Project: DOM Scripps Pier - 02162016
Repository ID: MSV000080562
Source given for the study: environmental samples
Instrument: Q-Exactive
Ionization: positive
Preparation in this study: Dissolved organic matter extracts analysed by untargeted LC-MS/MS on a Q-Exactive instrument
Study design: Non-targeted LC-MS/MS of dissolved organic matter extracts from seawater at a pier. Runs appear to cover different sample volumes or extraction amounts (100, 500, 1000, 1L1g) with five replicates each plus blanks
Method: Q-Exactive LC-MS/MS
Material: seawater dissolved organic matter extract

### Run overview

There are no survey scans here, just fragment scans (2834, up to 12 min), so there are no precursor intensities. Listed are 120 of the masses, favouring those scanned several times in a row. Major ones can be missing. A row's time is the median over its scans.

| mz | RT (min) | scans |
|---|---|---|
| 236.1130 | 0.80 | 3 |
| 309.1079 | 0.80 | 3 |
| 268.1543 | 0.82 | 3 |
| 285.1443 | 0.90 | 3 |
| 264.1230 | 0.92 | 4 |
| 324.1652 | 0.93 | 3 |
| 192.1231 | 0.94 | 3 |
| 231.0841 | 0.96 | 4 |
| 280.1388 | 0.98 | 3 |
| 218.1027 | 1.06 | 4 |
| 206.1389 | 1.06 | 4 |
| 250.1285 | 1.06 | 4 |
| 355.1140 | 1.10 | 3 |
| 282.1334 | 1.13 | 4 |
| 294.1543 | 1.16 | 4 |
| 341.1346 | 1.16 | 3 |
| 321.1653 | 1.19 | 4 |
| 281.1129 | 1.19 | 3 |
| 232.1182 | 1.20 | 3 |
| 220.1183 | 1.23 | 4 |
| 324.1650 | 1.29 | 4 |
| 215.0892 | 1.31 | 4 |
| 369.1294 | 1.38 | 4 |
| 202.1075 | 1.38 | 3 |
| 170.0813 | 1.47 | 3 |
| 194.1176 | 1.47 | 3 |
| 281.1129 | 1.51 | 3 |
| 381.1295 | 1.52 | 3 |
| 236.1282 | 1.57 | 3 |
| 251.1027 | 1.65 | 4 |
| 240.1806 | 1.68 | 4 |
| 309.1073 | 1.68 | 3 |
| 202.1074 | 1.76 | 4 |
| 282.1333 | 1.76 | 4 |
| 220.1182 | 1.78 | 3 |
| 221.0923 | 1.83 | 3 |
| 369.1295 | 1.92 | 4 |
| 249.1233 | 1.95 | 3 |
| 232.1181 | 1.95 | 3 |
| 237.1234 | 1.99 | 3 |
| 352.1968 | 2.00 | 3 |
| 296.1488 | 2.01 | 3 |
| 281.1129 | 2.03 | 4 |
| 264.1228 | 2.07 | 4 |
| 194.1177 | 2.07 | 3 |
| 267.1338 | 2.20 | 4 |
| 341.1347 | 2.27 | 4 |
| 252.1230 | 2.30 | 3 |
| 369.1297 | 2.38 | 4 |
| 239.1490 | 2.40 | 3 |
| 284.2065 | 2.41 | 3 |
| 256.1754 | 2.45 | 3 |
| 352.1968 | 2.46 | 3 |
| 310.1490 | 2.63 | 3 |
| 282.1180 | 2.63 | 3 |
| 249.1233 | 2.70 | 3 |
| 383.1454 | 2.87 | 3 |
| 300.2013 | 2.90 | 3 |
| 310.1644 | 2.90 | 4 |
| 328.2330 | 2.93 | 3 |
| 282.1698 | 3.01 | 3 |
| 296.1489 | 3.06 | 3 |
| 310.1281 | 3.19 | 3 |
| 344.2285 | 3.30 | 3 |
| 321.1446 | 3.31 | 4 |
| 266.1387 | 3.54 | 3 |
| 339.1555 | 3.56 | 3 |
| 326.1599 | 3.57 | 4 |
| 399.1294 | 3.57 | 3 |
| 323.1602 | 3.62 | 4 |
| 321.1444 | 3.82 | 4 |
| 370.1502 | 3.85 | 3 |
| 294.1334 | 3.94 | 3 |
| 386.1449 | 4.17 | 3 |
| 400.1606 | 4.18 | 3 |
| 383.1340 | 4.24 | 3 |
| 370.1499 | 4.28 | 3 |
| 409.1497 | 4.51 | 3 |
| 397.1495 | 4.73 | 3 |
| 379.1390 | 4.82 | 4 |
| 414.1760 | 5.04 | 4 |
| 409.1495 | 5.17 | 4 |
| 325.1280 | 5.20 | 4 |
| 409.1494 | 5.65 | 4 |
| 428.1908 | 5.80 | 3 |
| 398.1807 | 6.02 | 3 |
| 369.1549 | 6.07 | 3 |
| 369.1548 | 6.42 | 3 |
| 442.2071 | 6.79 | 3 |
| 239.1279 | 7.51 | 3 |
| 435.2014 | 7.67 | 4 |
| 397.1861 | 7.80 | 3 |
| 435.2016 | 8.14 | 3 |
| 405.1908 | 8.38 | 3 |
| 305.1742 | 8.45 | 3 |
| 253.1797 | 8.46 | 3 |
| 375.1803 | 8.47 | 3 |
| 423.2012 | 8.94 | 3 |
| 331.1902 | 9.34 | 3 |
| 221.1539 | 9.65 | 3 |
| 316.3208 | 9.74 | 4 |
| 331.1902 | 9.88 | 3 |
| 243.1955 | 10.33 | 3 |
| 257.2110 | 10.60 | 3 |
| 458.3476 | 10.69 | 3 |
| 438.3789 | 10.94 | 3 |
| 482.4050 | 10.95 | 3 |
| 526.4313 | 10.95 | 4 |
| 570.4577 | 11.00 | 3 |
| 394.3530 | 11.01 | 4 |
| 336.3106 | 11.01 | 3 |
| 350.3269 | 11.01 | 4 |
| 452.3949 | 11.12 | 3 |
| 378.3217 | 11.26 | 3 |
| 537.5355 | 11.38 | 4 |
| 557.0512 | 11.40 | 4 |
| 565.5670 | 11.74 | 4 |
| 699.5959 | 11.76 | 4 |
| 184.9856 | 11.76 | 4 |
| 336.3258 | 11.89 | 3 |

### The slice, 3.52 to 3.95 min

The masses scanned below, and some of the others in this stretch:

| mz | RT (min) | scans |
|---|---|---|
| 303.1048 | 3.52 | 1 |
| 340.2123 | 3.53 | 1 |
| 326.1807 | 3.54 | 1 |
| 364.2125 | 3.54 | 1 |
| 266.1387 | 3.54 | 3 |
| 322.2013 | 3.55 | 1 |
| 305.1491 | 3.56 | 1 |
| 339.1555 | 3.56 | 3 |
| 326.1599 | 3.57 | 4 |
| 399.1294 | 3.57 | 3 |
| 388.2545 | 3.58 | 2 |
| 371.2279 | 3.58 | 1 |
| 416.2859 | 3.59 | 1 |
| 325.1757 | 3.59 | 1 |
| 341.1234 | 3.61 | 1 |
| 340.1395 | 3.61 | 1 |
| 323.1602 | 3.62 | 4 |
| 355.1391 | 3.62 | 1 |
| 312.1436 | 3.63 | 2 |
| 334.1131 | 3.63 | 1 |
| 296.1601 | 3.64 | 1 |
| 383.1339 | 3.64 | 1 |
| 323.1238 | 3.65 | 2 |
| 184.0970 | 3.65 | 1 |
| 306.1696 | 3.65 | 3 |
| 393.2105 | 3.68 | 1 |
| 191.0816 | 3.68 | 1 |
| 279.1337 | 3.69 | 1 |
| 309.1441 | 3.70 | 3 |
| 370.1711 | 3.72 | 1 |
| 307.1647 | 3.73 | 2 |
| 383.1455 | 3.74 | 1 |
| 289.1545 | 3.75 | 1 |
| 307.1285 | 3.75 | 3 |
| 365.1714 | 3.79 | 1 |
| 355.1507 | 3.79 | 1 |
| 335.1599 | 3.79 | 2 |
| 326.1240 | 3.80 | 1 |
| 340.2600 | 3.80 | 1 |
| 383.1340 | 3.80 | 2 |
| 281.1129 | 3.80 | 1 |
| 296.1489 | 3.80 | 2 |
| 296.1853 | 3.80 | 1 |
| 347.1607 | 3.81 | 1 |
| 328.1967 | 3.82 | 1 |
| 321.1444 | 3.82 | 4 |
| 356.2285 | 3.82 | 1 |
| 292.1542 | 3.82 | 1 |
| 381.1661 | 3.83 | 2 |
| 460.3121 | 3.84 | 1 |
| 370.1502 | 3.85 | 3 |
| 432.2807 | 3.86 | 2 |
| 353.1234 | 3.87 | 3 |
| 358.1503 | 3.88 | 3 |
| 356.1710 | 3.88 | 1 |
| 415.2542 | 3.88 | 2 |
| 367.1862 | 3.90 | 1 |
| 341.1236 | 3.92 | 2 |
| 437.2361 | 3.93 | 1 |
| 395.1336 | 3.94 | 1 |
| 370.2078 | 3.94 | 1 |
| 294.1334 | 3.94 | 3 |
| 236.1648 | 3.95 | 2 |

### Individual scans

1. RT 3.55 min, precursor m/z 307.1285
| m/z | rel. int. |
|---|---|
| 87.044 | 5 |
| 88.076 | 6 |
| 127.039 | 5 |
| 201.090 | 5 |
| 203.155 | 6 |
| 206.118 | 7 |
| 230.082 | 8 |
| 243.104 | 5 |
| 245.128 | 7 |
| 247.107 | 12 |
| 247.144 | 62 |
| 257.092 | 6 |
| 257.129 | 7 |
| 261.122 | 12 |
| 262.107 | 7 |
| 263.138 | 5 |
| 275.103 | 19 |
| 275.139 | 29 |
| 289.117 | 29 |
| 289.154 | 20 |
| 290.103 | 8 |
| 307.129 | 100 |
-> The ion is C15H19N2O5+. A better scan would help confirm this.

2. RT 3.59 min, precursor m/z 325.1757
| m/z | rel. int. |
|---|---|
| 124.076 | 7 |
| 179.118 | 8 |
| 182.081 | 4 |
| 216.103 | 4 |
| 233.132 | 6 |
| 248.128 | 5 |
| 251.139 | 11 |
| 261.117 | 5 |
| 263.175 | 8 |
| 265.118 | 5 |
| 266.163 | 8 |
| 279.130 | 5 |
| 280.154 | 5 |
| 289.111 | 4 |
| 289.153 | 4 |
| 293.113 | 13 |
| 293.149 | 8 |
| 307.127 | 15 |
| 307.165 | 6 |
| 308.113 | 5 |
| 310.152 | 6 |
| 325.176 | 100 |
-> Likely calcium adduct ion: CaC10H29N4O5+.

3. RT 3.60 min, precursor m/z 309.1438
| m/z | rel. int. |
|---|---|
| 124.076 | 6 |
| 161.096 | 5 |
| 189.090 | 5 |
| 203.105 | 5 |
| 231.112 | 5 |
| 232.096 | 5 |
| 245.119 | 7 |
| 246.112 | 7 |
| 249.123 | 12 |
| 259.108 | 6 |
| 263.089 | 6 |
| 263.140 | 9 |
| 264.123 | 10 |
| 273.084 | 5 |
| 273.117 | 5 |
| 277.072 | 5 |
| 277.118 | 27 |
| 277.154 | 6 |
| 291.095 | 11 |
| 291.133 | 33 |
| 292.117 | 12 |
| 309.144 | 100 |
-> Peaks explained: 277.118 C14H17N2O4+, 264.123 C14H18NO4+, 249.123 C13H17N2O3+. Tentative composition C15H21N2O5+.

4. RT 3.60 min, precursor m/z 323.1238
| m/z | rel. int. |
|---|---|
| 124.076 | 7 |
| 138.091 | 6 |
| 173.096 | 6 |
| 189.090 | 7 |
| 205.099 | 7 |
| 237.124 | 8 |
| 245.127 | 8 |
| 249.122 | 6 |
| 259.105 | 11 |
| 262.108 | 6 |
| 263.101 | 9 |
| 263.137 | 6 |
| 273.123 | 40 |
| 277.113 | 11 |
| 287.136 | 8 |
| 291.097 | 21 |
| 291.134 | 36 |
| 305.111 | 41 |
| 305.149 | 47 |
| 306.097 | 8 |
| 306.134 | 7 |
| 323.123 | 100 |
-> Assigned ions: 306.097 C15H16NO6+, 291.097 C14H15N2O5+, 262.108 C14H16NO4+, 237.124 C12H17N2O3+, 189.090 C12H13O2+, 124.076 C7H10NO+. Tentative composition C15H19N2O6+.

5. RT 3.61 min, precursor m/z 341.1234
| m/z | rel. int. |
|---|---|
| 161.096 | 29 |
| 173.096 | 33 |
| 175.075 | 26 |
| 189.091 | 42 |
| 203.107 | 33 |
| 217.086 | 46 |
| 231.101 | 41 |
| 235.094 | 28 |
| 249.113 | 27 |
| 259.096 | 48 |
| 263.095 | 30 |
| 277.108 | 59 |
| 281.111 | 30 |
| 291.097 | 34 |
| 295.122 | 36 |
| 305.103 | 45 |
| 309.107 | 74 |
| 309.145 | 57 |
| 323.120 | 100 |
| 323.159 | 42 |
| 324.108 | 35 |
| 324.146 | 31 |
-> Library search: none. No confident formula. Precursor loses 2 H2O to 305.103, CH2O2 + H2O to 277.108.

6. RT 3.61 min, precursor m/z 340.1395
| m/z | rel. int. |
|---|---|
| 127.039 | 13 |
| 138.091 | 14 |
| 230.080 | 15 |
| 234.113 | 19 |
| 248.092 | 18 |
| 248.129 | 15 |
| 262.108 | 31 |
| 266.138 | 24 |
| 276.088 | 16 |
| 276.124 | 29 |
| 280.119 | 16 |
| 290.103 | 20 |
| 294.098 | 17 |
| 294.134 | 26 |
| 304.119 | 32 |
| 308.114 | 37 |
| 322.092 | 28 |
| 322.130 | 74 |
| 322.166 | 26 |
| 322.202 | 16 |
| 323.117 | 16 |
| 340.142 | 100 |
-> Assigned ions: 308.114 C15H18NO6+, 304.119 C16H18NO5+, 294.134 C15H20NO5+, 276.124 C15H18NO4+, 266.138 C14H20NO4+, 262.108 C14H16NO4+. The ion is C16H22NO7+.

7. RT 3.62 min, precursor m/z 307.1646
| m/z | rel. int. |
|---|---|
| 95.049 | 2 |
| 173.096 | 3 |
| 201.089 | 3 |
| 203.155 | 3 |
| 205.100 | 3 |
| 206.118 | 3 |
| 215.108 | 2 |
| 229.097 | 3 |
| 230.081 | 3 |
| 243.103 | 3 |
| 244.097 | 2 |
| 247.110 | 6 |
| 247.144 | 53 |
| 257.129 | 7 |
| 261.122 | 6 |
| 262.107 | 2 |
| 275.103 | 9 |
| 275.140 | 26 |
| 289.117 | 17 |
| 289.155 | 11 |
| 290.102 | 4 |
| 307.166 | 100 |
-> Fragments: 289.155 C16H21N2O3+, 275.140 C15H19N2O3+, 257.129 C15H17N2O2+, 247.144 C14H19N2O2+, 203.155 C13H19N2+, 173.096 C12H13O+. Tentative composition C16H23N2O4+.

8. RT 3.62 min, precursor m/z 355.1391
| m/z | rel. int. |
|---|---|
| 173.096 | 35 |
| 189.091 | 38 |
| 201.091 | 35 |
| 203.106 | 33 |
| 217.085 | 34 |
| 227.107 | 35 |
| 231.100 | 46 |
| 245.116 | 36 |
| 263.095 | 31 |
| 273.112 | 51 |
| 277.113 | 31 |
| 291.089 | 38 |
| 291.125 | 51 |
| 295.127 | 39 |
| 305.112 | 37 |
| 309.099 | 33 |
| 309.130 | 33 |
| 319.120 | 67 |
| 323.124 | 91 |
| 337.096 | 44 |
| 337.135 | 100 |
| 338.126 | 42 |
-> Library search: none. No confident formula.

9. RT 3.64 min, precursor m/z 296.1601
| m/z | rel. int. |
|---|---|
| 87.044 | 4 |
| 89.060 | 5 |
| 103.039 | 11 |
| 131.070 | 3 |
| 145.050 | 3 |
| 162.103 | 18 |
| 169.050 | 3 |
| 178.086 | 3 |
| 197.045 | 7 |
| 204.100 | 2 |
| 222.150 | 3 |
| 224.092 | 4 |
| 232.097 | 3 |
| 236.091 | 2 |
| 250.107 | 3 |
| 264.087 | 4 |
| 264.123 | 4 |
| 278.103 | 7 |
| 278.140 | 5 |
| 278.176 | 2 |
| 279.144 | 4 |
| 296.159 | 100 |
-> Tentative composition C14H22N3O4+. Another ion of the same compound would help confirm this.

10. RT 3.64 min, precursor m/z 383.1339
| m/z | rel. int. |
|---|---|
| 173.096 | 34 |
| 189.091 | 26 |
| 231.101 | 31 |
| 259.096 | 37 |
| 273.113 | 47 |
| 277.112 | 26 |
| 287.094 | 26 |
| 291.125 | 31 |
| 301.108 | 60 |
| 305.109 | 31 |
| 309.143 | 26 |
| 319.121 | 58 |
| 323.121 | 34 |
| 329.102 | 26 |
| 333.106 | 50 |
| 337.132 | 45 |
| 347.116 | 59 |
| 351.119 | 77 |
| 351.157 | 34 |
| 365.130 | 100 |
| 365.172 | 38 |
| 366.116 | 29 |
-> The ion is C18H23O9+. A better scan would help confirm this.

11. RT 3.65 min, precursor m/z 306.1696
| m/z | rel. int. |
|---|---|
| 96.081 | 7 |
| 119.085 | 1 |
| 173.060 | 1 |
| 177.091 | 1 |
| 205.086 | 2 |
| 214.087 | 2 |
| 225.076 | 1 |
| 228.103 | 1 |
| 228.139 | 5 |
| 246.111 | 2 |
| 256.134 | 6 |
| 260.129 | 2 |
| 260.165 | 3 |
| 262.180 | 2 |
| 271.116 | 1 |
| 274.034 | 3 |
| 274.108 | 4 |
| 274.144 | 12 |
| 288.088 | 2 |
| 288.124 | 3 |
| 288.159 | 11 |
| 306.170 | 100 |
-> Fragments: 288.159 C17H22NO3+, 274.144 C16H20NO3+, 260.165 C16H22NO2+, 256.134 C16H18NO2+, 228.139 C15H18NO+, 96.081 C6H10N+. Likely formula C17H23NO4 ([M+H]+, ion C17H24NO4+).

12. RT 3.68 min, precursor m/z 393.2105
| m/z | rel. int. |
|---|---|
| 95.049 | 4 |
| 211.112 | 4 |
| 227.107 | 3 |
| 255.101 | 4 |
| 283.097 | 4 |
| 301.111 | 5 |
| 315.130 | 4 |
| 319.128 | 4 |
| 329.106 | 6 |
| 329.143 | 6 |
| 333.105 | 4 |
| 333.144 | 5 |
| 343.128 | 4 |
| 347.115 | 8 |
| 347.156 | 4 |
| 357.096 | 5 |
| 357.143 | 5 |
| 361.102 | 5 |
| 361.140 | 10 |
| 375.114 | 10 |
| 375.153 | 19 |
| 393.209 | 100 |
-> Tentative composition C16H34NaO9+. Another ion of the same compound would help confirm this.

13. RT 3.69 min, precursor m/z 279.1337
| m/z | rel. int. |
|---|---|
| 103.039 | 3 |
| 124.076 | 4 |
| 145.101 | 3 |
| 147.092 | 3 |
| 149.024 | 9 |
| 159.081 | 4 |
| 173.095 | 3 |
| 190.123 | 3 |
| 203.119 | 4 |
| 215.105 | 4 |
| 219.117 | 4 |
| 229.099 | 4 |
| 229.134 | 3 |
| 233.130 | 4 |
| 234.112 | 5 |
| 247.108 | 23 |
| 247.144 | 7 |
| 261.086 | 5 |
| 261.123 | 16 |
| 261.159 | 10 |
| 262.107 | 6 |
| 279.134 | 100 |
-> The ion is C14H19N2O4+.

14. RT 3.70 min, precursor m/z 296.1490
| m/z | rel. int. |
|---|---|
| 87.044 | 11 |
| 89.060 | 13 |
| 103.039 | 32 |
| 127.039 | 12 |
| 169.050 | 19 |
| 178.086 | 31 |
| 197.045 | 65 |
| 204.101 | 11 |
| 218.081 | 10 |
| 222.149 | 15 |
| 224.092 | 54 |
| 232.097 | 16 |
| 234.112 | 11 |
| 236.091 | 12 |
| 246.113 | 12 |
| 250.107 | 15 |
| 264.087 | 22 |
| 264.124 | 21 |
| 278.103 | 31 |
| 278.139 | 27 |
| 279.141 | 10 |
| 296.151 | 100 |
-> Peaks explained: 278.139 C15H20NO4+, 264.124 C14H18NO4+, 224.092 C11H14NO4+, 197.045 C9H9O5+, 178.086 C10H12NO2+, 103.039 C4H7O3+. The ion is C15H22NO5+.

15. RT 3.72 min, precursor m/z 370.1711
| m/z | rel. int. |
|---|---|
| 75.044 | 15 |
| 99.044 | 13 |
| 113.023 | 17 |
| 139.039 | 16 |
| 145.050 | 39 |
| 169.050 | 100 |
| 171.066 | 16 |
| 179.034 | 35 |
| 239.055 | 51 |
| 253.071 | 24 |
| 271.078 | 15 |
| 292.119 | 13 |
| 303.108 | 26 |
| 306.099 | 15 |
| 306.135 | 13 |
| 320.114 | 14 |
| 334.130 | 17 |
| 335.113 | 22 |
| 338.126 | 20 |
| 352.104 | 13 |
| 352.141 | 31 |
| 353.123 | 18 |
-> Assigned ions: 239.055 C11H11O6+, 179.034 C9H7O4+, 169.050 C8H9O4+, 145.050 C6H9O4+. Likely formula C14H24O10 ([M+NH4]+, ion C14H28NO10+).

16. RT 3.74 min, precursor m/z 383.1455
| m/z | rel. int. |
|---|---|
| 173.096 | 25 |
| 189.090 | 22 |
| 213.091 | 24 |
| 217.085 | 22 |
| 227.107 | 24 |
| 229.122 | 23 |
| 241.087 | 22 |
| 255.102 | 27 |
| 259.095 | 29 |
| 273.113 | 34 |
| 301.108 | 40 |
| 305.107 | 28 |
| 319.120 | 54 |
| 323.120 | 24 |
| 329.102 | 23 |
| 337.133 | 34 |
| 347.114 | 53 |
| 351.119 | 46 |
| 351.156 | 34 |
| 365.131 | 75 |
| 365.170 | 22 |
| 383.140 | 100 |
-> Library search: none. No confident formula. Precursor loses CH4O to 351.119.

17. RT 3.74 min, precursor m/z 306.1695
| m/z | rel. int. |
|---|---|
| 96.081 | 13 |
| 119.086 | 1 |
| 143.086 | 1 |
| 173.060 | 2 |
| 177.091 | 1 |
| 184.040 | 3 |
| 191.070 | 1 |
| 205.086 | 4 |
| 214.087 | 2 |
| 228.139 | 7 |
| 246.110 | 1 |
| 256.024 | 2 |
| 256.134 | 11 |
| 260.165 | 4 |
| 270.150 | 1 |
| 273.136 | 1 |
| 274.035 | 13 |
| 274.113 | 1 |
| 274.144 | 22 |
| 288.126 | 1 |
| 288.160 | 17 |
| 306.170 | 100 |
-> Assigned product ions: 288.160 C17H22NO3+, 274.144 C16H20NO3+, 256.134 C16H18NO2+, 96.081 C6H10N+. Likely formula C17H23NO4 ([M+H]+, ion C17H24NO4+).

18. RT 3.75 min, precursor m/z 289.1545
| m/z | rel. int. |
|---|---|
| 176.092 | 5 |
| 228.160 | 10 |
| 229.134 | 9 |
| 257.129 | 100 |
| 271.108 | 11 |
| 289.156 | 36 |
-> Assigned product ions: 257.129 C15H17N2O2+, 229.134 C14H17N2O+. Tentatively COC(=O)c1ccc(C)cc1C1=NC(C)(C(C)C)C(=O)N1 (C16H20N2O3, [M+H]+).
Chance of each structure for C16H20N2O3 [M+H]+:
  COC(=O)c1ccc(C)cc1C1=NC(C)(C(C)C)C(=O)N1 62%
  Imazamethabenz methyl (meta), COC(=O)c1cc(C)ccc1C1=NC(C)(C(C)C)C(=O)N1 16%
  Rollipyrrole, C=CC1=C(C)C(=O)NC1(C=C1NC(=O)C(CC)=C1C)OC 6%
  CCC1=C(C)C(=O)NC1=Cc1[nH]c(C)c(C(=O)OC)c1C 4%
  something else 12%

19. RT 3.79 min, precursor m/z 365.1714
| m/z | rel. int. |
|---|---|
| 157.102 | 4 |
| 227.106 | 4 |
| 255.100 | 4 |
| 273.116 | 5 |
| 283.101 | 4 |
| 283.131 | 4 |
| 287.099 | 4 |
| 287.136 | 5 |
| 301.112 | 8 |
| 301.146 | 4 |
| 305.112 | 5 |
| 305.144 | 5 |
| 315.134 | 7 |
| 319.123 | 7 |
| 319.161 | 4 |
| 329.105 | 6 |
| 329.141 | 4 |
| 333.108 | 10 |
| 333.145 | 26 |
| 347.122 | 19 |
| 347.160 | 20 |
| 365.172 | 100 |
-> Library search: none. No confident formula. Precursor loses H2O to 347.160, CH4O to 333.145. By mass alone: 157.102 C12H13+.

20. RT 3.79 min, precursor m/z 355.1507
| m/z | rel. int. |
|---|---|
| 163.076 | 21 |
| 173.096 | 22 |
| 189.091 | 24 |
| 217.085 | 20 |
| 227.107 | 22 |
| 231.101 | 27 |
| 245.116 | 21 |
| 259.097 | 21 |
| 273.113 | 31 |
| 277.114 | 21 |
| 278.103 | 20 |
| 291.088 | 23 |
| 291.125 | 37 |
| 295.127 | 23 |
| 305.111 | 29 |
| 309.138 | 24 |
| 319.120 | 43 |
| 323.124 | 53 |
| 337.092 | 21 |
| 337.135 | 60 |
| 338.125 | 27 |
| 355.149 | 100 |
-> Tentative composition C16H23N2O7+. Another ion of the same compound would help confirm this.

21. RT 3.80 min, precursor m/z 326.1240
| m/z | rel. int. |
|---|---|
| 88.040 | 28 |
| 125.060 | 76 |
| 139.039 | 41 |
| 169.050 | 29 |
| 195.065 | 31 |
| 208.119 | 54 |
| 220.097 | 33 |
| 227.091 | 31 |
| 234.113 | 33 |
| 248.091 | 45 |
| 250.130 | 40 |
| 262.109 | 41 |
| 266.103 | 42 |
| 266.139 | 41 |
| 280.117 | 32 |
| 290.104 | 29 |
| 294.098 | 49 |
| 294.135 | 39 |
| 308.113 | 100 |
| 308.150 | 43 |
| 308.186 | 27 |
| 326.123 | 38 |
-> Assigned product ions: 308.113 C15H18NO6+, 294.098 C14H16NO6+, 266.103 C13H16NO5+, 125.060 C7H9O2+. Likely formula C15H19NO7 ([M+H]+, ion C15H20NO7+).
Chance of each structure for C15H19NO7 [M+H]+:
  O=C(O)CCCC(NC(Cc1ccc(O)cc1)C(=O)O)C(=O)O 44%
  something else 56%

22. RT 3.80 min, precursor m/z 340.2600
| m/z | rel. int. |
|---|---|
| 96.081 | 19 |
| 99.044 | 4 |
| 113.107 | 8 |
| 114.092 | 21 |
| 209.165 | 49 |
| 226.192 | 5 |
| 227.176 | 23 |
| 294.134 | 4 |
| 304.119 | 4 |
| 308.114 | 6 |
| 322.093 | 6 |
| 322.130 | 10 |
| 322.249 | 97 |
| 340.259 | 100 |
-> Assigned product ions: 322.249 C18H32N3O2+, 209.165 C12H21N2O+. Tentatively O=C1CCCCCNC(=O)CCCCCNC(=O)CCCCCN1 (C18H33N3O3, [M+H]+). Class: Lactams.
Chance of each structure:
  O=C1CCCCCNC(=O)CCCCCNC(=O)CCCCCN1 as [M+H]+ 66%
  6-[6-(6-aminohexanoylamino)hexanoylamino]hexanoic acid, NCCCCCC(=O)NCCCCCC(=O)NCCCCCC(=O)O as [M+H-H2O]+ 3%
  something else 31%

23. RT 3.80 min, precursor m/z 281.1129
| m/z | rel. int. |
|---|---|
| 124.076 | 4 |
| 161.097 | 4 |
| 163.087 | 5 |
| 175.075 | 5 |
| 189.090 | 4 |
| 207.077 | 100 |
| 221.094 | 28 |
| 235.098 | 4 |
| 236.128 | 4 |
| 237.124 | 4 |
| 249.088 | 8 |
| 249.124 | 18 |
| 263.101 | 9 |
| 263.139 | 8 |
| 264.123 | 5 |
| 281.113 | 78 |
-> Assigned product ions: 249.088 C12H13N2O4+, 207.077 C10H11N2O3+, 163.087 C9H11N2O+. Likely formula C13H16N2O5 ([M+H]+, ion C13H17N2O5+).

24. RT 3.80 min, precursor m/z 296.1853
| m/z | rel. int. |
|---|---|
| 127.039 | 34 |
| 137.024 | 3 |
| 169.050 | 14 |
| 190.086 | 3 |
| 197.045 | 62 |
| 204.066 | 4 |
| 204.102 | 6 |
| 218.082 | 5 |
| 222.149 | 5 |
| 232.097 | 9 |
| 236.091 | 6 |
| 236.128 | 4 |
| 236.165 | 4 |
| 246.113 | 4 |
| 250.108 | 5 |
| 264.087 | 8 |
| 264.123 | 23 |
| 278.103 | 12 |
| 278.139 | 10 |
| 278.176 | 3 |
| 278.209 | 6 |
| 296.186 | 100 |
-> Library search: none. No confident formula. By mass alone: 169.050 C8H9O4+, 127.039 C6H7O3+.

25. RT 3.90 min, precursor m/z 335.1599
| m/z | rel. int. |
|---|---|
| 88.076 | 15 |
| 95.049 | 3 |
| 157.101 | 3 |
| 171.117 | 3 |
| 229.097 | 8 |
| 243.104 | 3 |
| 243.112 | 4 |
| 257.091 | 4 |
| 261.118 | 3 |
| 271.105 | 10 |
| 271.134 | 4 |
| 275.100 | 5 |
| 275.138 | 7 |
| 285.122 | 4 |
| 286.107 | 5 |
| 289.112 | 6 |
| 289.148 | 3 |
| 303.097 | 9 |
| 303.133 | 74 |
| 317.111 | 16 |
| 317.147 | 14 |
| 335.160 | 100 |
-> Tentative composition C17H23N2O5+. Another ion of the same compound would help confirm this.

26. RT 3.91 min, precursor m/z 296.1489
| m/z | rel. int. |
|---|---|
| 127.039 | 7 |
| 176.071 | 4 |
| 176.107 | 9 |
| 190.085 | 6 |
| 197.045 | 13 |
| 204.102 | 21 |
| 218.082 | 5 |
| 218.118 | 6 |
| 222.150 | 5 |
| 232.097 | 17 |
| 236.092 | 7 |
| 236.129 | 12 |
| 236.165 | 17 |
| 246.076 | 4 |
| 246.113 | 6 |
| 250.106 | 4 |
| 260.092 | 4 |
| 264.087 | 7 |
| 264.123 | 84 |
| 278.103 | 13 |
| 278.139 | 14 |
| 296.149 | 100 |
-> Fragments: 264.123 C14H18NO4+, 204.102 C12H14NO2+. The ion is C15H22NO5+.

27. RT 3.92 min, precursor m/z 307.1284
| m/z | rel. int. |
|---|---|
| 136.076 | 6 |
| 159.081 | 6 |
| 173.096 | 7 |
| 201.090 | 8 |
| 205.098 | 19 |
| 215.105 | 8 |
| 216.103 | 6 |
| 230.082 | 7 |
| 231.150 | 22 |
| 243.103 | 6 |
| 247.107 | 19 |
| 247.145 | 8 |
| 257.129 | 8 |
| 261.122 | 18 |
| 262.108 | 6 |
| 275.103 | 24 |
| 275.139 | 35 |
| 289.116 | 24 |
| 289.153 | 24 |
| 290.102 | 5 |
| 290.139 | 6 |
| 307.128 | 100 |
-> Tentative composition C15H19N2O5+. A better scan would help confirm this.

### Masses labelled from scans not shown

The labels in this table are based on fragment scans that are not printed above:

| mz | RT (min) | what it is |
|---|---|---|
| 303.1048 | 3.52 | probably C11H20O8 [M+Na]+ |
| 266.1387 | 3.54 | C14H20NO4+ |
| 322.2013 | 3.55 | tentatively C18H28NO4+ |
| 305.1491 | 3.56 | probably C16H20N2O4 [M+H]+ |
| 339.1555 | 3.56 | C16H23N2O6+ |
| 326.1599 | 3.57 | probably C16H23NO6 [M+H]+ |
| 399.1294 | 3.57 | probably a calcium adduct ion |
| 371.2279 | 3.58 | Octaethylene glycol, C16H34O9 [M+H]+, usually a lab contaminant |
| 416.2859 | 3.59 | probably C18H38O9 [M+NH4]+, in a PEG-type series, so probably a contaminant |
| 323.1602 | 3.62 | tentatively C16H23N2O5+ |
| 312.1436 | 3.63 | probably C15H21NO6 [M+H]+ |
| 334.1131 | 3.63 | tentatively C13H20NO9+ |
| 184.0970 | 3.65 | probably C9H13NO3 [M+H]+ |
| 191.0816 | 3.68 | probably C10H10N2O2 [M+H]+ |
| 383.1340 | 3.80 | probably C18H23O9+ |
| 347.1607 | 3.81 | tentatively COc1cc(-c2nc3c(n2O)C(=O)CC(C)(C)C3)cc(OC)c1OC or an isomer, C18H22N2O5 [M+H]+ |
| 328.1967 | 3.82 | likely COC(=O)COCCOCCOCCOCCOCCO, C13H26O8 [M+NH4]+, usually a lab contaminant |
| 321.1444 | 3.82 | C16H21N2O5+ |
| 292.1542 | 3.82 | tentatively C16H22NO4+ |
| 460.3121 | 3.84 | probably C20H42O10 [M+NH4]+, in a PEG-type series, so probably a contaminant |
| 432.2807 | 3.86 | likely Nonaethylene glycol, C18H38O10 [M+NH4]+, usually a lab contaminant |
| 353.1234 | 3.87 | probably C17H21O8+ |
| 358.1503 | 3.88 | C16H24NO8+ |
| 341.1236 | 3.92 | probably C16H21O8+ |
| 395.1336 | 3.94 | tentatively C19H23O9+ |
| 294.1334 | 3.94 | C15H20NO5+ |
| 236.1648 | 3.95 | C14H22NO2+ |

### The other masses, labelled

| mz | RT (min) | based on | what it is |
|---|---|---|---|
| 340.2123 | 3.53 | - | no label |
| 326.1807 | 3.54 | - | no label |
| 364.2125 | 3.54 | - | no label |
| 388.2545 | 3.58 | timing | probably [M+NH4]+ of the molecule that gives 371.2279 (Octaethylene glycol), usually a lab contaminant |
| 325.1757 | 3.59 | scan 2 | probably a calcium adduct ion |
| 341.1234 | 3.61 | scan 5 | no label |
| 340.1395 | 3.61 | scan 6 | C16H22NO7+ |
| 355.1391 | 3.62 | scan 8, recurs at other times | no label (perhaps background, or a peak's tail) |
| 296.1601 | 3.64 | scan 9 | tentatively C14H22N3O4+ |
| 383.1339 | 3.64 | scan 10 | probably C18H23O9+ |
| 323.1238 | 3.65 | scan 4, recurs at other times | tentatively C15H19N2O6+ (perhaps background, or a peak's tail) |
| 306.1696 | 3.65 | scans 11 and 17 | probably C17H23NO4 [M+H]+ |
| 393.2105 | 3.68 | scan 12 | tentatively C16H34NaO9+ |
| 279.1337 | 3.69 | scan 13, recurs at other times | C14H19N2O4+ (perhaps background, or a peak's tail) |
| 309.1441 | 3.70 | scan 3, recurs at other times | tentatively C15H21N2O5+ (perhaps background, or a peak's tail) |
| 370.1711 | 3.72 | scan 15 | probably C14H24O10 [M+NH4]+ |
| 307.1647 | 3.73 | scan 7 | tentatively C16H23N2O4+ |
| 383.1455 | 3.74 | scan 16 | no label |
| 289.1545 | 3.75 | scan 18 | tentatively COC(=O)c1ccc(C)cc1C1=NC(C)(C(C)C)C(=O)N1, C16H20N2O3 [M+H]+ |
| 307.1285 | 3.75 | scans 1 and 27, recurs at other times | probably C15H19N2O5+ (perhaps background, or a peak's tail) |
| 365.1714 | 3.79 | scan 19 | no label |
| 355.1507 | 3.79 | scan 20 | tentatively C16H23N2O7+ |
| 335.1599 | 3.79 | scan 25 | tentatively C17H23N2O5+ |
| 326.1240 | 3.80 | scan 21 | probably C15H19NO7 [M+H]+ |
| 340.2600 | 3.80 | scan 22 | tentatively O=C1CCCCCNC(=O)CCCCCNC(=O)CCCCCN1, C18H33N3O3 [M+H]+, usually a lab contaminant |
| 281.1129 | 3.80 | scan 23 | probably C13H16N2O5 [M+H]+ |
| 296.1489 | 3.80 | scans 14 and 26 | C15H22NO5+ |
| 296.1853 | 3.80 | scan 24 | no label |
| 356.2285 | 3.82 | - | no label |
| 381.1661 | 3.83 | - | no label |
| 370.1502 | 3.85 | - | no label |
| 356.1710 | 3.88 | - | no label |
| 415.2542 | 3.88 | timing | probably [M+H]+ of the molecule that gives 432.2807 (likely Nonaethylene glycol), usually a lab contaminant |
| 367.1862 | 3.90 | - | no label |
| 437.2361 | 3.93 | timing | probably [M+Na]+ of the molecule that gives 432.2807 (likely Nonaethylene glycol), usually a lab contaminant |
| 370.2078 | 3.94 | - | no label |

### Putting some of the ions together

- At 3.58 min, 2 masses probably come from one molecule, Octaethylene glycol (C16H34O9), usually a lab contaminant: 371.2279 [M+H]+ and 388.2545 [M+NH4]+.
- At 3.86 min, 3 masses probably come from one molecule, likely Nonaethylene glycol (C18H38O10), usually a lab contaminant: 432.2807 [M+NH4]+, 415.2542 [M+H]+ and 437.2361 [M+Na]+.